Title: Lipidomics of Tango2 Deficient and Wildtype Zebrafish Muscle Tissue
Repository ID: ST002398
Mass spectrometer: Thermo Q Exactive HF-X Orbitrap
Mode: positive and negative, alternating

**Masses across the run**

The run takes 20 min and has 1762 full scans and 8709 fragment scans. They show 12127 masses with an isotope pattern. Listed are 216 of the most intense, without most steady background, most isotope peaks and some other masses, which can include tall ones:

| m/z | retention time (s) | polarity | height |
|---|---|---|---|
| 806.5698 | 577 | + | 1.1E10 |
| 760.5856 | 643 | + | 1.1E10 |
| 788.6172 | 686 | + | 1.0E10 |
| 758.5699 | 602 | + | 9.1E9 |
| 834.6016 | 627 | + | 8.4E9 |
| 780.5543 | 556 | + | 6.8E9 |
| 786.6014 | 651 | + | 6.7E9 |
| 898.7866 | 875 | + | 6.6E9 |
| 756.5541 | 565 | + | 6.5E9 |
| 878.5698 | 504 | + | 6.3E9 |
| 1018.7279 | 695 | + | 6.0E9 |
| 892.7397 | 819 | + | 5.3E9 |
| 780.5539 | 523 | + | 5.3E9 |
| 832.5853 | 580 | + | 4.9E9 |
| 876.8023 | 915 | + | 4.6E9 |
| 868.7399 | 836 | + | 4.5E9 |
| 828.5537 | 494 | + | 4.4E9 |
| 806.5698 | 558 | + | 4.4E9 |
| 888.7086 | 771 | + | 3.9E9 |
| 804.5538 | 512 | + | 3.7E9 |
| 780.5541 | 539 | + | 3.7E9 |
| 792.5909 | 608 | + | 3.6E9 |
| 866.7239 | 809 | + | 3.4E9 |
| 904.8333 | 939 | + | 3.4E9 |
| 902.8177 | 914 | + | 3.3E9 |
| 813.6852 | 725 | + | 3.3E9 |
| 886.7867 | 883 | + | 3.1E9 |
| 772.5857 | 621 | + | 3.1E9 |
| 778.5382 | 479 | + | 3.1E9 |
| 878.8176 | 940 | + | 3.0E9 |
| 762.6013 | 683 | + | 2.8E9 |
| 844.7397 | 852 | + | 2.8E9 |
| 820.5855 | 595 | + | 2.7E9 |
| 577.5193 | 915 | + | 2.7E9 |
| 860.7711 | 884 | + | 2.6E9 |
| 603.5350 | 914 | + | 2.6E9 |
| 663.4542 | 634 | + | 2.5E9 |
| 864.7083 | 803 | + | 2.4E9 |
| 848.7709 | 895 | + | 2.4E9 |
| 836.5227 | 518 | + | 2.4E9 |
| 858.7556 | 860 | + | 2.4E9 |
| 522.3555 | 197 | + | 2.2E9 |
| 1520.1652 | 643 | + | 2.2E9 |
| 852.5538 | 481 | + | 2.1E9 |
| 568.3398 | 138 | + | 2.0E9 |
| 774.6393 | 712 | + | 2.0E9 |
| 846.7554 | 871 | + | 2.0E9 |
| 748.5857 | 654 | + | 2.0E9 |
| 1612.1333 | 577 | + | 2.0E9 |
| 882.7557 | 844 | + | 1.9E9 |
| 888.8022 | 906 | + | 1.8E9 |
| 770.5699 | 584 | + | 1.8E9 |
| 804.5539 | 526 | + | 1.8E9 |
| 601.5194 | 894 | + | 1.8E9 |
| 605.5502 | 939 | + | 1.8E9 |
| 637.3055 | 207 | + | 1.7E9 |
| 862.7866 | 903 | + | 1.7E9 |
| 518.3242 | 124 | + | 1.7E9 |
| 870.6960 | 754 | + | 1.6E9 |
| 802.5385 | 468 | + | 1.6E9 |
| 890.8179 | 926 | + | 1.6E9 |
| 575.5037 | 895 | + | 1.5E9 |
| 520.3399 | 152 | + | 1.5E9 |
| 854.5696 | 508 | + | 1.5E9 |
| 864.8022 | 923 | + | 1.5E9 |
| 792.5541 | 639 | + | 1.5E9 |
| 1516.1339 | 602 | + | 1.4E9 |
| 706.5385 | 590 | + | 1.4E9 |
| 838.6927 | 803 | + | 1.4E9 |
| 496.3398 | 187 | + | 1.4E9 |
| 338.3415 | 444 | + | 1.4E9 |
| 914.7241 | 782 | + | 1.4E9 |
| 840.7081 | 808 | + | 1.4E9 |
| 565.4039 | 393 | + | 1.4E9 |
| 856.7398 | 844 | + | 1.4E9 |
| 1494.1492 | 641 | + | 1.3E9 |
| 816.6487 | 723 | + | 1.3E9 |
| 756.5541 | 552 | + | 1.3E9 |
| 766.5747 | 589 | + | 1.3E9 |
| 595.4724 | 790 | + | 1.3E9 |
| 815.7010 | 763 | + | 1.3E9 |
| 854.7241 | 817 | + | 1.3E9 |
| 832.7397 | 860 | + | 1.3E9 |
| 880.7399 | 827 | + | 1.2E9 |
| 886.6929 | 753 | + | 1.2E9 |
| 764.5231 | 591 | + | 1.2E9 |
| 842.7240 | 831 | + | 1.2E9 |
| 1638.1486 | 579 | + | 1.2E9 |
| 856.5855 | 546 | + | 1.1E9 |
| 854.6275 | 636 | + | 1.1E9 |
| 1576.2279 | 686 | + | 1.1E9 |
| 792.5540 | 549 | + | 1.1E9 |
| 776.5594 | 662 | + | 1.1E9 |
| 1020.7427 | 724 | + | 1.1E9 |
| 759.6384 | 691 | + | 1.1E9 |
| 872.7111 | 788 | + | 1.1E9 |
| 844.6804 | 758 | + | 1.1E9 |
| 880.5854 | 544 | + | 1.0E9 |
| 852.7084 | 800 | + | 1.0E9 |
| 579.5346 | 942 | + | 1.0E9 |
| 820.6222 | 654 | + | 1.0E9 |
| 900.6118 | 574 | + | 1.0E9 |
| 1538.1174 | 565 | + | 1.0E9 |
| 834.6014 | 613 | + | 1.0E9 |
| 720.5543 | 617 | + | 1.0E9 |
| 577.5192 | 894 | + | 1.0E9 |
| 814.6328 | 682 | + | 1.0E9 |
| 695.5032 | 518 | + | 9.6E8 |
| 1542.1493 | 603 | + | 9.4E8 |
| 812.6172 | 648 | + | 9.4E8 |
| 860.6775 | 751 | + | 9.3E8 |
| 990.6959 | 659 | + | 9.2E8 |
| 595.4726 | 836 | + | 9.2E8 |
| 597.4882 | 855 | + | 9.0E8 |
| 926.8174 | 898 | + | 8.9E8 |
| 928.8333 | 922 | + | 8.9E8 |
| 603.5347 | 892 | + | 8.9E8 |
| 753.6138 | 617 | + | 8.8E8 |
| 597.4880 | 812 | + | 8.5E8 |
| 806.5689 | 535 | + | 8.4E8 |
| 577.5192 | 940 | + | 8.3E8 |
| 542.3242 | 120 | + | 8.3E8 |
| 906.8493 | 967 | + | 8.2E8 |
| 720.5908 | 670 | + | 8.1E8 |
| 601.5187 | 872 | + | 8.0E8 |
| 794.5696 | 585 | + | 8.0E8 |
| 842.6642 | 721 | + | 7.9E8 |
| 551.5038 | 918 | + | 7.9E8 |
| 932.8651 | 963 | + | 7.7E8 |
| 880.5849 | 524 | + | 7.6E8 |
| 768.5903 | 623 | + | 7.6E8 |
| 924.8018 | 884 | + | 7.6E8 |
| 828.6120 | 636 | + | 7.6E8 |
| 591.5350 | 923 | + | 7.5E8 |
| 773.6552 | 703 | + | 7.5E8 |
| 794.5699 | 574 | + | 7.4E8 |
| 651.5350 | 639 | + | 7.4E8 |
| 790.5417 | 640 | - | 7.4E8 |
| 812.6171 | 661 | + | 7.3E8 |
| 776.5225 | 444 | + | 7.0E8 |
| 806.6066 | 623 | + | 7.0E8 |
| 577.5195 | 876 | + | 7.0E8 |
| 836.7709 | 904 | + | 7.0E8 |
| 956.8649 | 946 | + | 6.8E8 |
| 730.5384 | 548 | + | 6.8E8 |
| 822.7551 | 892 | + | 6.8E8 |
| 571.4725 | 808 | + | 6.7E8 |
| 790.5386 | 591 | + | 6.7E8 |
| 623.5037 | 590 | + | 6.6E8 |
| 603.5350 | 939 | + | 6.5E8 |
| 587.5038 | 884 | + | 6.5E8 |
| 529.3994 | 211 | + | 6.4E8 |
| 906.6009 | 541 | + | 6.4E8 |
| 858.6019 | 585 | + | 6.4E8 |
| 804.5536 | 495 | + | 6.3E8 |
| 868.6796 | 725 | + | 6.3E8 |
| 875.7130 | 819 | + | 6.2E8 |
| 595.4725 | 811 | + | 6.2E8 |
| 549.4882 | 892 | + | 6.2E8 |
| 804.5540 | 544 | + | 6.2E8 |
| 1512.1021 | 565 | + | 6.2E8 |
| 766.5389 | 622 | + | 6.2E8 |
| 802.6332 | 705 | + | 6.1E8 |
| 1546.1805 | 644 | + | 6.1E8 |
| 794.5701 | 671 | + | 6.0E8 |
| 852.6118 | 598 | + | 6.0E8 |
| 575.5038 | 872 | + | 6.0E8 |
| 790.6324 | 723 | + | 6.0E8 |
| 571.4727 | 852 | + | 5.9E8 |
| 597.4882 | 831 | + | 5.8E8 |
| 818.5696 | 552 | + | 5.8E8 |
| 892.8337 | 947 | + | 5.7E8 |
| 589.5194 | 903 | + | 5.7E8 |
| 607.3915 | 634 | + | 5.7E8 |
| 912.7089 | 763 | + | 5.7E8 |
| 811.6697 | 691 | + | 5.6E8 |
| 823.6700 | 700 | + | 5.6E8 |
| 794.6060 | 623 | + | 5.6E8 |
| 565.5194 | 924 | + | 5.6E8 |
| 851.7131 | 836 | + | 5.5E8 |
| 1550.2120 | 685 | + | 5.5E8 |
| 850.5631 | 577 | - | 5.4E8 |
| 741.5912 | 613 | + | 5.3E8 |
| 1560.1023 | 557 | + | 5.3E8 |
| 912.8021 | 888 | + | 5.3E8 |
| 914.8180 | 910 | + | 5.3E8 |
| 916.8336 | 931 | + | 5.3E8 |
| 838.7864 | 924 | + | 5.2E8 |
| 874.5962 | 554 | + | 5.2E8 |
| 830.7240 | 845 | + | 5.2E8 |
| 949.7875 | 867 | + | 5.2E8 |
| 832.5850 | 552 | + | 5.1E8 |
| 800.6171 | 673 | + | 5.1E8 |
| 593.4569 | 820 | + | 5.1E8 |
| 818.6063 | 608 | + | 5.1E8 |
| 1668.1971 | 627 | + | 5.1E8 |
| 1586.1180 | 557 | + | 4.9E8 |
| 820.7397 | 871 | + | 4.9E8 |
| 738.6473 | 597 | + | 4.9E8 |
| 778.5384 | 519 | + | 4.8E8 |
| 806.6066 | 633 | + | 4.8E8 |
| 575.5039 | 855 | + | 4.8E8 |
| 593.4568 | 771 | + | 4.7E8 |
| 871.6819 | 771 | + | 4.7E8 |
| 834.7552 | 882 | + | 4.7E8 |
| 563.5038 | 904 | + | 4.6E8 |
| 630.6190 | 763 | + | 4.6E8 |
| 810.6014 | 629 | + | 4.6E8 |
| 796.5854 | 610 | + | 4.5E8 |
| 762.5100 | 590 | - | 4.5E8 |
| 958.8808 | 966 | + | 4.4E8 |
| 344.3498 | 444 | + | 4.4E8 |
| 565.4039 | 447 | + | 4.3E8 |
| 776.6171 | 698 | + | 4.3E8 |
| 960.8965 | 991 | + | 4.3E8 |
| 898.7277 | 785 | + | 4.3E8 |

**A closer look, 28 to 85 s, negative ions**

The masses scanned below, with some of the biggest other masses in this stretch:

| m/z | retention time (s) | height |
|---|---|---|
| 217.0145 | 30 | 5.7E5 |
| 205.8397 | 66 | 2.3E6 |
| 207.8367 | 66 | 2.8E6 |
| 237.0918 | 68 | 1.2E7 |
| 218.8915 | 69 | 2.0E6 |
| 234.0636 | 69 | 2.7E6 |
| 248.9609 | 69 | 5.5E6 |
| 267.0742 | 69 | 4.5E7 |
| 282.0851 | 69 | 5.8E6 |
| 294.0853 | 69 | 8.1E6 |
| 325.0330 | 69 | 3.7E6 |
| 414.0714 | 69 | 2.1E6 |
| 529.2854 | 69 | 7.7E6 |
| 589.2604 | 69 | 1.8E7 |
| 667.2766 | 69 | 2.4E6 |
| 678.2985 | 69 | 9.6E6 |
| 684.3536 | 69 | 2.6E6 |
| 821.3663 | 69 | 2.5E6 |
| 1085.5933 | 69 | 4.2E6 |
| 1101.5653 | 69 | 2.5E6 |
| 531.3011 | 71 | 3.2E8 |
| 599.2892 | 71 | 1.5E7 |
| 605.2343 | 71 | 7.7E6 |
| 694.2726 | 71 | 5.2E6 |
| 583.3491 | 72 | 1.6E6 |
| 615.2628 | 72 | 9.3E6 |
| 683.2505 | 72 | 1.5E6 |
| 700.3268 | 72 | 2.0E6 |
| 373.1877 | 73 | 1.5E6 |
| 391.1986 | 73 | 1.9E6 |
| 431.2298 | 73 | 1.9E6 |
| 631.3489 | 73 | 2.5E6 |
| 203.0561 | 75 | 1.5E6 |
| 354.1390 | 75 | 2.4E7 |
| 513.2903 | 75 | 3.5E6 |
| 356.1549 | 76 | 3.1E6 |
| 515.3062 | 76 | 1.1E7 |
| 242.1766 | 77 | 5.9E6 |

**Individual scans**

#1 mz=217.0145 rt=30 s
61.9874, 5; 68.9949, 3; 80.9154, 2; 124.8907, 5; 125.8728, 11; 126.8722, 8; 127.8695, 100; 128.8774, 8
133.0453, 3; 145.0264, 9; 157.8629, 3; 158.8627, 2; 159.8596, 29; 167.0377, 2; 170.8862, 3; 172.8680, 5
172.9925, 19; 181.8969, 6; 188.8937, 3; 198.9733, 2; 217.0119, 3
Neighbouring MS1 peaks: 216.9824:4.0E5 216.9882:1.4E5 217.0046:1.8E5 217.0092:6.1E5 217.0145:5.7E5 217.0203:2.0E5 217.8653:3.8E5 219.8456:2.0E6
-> Reads as inorganic or metal-containing ion. The spectrum may be mixed.

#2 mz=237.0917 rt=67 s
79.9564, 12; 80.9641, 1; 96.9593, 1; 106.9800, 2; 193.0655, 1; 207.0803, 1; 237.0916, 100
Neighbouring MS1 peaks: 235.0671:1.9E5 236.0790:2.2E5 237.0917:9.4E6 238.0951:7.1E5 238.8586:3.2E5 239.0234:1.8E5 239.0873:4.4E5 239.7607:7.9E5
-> Composition C8H17N2O4S-; not identified further. A better scan would help confirm this.

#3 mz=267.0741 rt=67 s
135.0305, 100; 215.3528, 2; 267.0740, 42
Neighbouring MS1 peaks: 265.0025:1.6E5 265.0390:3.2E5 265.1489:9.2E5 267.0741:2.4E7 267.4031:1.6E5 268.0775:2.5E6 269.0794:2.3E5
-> Likely formula C10H12N4O5 ([M-H]-, ion C10H11N4O5-). A better scan would help confirm this.
Annotated peaks:
135.0305: C4H7O5-
267.0740: C10H11N4O5- precursor
Candidates for C10H12N4O5 [M-H]-, with the chance of each:
Inosine, O=c1nc[nH]c2c1ncn2C1OC(CO)C(O)C1O: 0.29
Allopurinol riboside, OCC1OC(n2ncc3c(O)ncnc32)C(O)C1O: 0.08
not listed: 0.63

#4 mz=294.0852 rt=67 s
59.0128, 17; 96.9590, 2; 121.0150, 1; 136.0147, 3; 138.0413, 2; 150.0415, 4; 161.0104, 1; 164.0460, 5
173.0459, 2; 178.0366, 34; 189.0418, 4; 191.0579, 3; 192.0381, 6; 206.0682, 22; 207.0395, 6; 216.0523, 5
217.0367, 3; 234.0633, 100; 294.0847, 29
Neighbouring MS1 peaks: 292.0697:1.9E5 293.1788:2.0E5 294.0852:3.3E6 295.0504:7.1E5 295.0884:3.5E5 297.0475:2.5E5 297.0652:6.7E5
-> Tentative composition C11H12N5O5-. Another ion of the same compound would help confirm this.
Annotated peaks:
206.0682: C8H8N5O2-
234.0633: C9H8N5O3-
294.0847: C11H12N5O5- precursor

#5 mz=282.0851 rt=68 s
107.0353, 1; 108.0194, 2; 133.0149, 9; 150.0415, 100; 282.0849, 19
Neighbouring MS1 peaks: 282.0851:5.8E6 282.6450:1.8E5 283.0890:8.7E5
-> Composition C10H12N5O5-; not identified further. Likely class: Purine nucleosides.
Annotated peaks:
133.0149: C4H5O5-
150.0415: C4H8NO5-
282.0849: C10H12N5O5- precursor

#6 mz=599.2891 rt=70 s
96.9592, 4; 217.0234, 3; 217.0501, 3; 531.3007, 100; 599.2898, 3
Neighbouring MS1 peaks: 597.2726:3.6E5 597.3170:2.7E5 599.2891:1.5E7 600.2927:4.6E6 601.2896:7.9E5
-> [M-H+HCOONa]- of C27H48O8S; a weak lead is 5b-Cyprinol sulfate, CC(CCCC(CO)COS(=O)(=O)O)C1CCC2C3C(O)CC4CC(O)CCC4(C)C3CC(O)C12C or something close to it. Another ion of the same compound would help confirm this.

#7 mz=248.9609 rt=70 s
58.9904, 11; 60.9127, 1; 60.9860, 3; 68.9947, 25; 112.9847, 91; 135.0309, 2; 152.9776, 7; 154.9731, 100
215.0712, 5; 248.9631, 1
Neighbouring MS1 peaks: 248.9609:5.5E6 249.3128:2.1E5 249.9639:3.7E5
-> Reads as inorganic or metal-containing ion.

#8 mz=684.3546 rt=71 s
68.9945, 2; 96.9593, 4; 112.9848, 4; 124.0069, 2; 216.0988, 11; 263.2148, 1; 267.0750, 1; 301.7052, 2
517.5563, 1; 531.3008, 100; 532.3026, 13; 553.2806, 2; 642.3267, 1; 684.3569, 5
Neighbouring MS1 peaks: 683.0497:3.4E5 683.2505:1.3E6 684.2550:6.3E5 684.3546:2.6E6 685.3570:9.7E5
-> Formula: undetermined. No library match.

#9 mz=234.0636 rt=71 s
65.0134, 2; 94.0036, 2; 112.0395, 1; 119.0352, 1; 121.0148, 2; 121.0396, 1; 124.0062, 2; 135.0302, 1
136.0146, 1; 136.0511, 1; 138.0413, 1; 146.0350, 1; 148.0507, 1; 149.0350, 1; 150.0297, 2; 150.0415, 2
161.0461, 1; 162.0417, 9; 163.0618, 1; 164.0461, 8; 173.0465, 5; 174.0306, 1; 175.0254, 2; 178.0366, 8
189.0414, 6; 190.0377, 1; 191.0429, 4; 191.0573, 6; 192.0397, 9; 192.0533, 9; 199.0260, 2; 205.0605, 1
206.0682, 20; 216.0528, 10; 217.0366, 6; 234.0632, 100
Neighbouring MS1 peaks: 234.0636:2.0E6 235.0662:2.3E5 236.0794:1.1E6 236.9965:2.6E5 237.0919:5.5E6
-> Elutes with scan 4, whose fragments include this mass, so it may be a piece broken off in the ion source. From this scan alone: Likely formula C9H9N5O3 ([M-H]-, ion C9H8N5O3-).
Annotated peaks:
190.0377: C7H4N5O2-
191.0573: C8H7N4O2-
192.0533: C7H6N5O2-
206.0682: C8H8N5O2-
216.0528: C9H6N5O2-
217.0366: C9H5N4O3-
234.0632: C9H8N5O3- precursor

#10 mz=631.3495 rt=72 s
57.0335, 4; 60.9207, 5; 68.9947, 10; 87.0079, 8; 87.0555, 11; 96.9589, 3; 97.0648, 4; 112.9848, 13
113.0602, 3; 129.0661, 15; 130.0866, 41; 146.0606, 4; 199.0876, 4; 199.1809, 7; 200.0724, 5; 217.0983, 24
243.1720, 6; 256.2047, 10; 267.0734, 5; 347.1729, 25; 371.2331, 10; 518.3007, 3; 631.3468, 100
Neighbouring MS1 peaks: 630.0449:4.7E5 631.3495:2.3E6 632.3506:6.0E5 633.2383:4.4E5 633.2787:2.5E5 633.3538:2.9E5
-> Tentative composition C31H47N6O8-.
Annotated peaks:
199.0876: C12H11N2O-
200.0724: C12H10NO2-
217.0983: C12H13N2O2-
243.1720: C12H23N2O3-
256.2047: C13H26N3O2-
267.0734: C10H11N4O5-
518.3007: C26H40N5O6-
631.3468: C31H47N6O8- precursor

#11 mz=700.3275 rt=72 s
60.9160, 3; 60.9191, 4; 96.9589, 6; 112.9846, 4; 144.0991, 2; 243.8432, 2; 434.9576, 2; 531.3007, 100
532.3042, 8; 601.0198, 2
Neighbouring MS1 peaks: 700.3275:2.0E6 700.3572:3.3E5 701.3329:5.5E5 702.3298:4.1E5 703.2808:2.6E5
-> Formula: undetermined. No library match.

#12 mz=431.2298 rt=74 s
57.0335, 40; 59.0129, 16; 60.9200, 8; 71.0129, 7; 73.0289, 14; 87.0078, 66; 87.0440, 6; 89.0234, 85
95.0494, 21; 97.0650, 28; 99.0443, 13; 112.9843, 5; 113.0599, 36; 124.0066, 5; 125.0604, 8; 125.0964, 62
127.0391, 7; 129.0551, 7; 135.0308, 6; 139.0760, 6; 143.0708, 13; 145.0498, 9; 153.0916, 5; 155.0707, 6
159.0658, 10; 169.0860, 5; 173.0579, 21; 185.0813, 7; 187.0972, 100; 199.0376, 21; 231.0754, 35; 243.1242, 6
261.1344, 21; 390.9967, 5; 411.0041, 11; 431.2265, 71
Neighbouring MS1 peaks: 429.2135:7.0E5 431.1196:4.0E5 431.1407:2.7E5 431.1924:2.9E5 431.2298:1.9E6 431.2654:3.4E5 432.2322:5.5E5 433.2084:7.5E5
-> Fragments with one fitting formula: 173.0579 C6H9N2O4-. Tentative formulas, best first: C22H31N4O5- 0.31. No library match.

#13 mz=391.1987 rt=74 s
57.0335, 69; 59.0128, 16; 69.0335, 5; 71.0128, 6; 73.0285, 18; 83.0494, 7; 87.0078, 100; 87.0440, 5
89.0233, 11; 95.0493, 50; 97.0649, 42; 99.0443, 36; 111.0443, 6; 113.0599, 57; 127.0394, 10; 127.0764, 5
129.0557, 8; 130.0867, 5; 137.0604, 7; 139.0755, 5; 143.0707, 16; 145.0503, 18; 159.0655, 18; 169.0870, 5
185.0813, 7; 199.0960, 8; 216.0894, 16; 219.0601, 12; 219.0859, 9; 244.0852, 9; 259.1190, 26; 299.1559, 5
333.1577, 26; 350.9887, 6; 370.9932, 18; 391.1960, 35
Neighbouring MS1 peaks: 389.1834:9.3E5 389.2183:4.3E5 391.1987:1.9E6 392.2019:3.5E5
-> Tentative formulas, best first: C19H27N4O5- 0.37. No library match.

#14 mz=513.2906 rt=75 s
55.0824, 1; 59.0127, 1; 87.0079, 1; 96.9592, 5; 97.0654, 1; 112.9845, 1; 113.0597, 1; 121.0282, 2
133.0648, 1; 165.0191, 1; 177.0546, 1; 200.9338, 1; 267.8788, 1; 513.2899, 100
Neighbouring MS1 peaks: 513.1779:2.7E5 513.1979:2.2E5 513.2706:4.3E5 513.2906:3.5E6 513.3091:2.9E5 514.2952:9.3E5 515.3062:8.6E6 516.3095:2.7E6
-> Tentative composition C27H45O7S-. Another ion of the same compound would help confirm this.

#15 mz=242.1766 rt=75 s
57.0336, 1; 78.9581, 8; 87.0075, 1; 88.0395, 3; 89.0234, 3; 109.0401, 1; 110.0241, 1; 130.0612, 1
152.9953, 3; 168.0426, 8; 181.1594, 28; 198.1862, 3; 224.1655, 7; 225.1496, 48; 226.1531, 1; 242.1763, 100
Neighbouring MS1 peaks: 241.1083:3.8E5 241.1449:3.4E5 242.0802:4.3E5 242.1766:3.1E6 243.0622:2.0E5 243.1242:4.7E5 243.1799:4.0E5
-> Composition C13H24NO3-; not identified further. A better scan would help confirm this.

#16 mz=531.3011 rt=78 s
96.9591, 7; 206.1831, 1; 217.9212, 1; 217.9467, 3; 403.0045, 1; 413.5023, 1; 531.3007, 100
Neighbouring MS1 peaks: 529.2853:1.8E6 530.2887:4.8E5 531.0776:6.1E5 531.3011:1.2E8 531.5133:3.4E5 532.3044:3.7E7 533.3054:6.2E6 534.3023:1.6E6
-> Elutes with scan 6, and the two masses fit one molecule, C27H48O8S, as [M-H+HCOONa]- there and [M-H]- here. The ion is then C27H47O8S-.

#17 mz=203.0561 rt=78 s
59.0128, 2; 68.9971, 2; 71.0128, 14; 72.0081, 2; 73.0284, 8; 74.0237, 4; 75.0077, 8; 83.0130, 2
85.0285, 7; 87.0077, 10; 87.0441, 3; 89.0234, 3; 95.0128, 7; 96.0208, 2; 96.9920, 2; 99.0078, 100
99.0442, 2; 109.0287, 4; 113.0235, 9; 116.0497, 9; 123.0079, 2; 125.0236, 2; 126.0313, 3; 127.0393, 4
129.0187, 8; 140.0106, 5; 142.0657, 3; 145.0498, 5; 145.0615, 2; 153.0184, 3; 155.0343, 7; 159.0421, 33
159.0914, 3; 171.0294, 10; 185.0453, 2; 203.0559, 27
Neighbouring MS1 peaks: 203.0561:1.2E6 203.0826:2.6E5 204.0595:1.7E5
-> Tentative composition C8H11O6-.

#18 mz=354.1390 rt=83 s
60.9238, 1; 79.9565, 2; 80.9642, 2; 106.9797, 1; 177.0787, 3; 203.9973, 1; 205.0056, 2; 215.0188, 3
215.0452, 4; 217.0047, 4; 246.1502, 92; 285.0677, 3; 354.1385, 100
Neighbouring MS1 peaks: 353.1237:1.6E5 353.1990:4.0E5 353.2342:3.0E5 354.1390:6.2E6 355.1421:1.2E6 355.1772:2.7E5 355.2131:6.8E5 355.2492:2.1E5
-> Tentative formulas, best first: C19H21N3O2P- 0.09. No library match.

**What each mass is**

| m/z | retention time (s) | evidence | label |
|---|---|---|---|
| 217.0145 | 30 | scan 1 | probably an inorganic or metal-containing ion |
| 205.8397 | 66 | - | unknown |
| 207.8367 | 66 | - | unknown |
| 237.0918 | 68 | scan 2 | probably C8H17N2O4S- |
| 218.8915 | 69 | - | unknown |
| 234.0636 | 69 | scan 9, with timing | C9H8N5O3-, probably an in-source fragment of the molecule that gives 294.0853 (tentatively C11H12N5O5-) |
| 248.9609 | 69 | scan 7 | probably an inorganic or metal-containing ion |
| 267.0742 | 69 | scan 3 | probably C10H12N4O5 [M-H]- |
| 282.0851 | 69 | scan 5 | C10H12N5O5- |
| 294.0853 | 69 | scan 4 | tentatively C11H12N5O5- |
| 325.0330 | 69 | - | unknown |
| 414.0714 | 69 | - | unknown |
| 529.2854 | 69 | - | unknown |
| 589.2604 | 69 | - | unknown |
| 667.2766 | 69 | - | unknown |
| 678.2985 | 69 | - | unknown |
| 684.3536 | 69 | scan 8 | unknown |
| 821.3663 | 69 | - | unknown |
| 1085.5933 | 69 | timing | probably [2M+Na-2H]- of the molecule that gives 599.2892 (tentatively 5b-Cyprinol sulfate or an isomer) |
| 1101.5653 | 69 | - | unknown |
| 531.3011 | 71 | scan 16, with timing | probably [M-H]- of the molecule that gives 599.2892 (tentatively 5b-Cyprinol sulfate or an isomer) |
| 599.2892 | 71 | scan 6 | tentatively 5b-Cyprinol sulfate or an isomer, C27H48O8S [M-H+HCOONa]- |
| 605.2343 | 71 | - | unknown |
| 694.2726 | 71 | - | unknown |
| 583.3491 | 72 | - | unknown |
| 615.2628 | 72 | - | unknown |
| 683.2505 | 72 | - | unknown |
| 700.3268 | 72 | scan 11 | unknown |
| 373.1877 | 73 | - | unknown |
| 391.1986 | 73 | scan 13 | unknown |
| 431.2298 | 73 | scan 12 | unknown |
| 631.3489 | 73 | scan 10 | tentatively C31H47N6O8- |
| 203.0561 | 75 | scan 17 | tentatively C8H11O6- |
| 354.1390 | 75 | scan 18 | unknown |
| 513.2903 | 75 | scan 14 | tentatively C27H45O7S- |
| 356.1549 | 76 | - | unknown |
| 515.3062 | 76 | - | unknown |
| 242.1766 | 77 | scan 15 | probably C13H24NO3- |

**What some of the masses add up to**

- At 71 s, 3 masses probably come from one molecule, tentatively 5b-Cyprinol sulfate or an isomer (C27H48O8S): 599.2892 [M-H+HCOONa]-, 531.3011 [M-H]- and 1085.5933 [2M+Na-2H]-.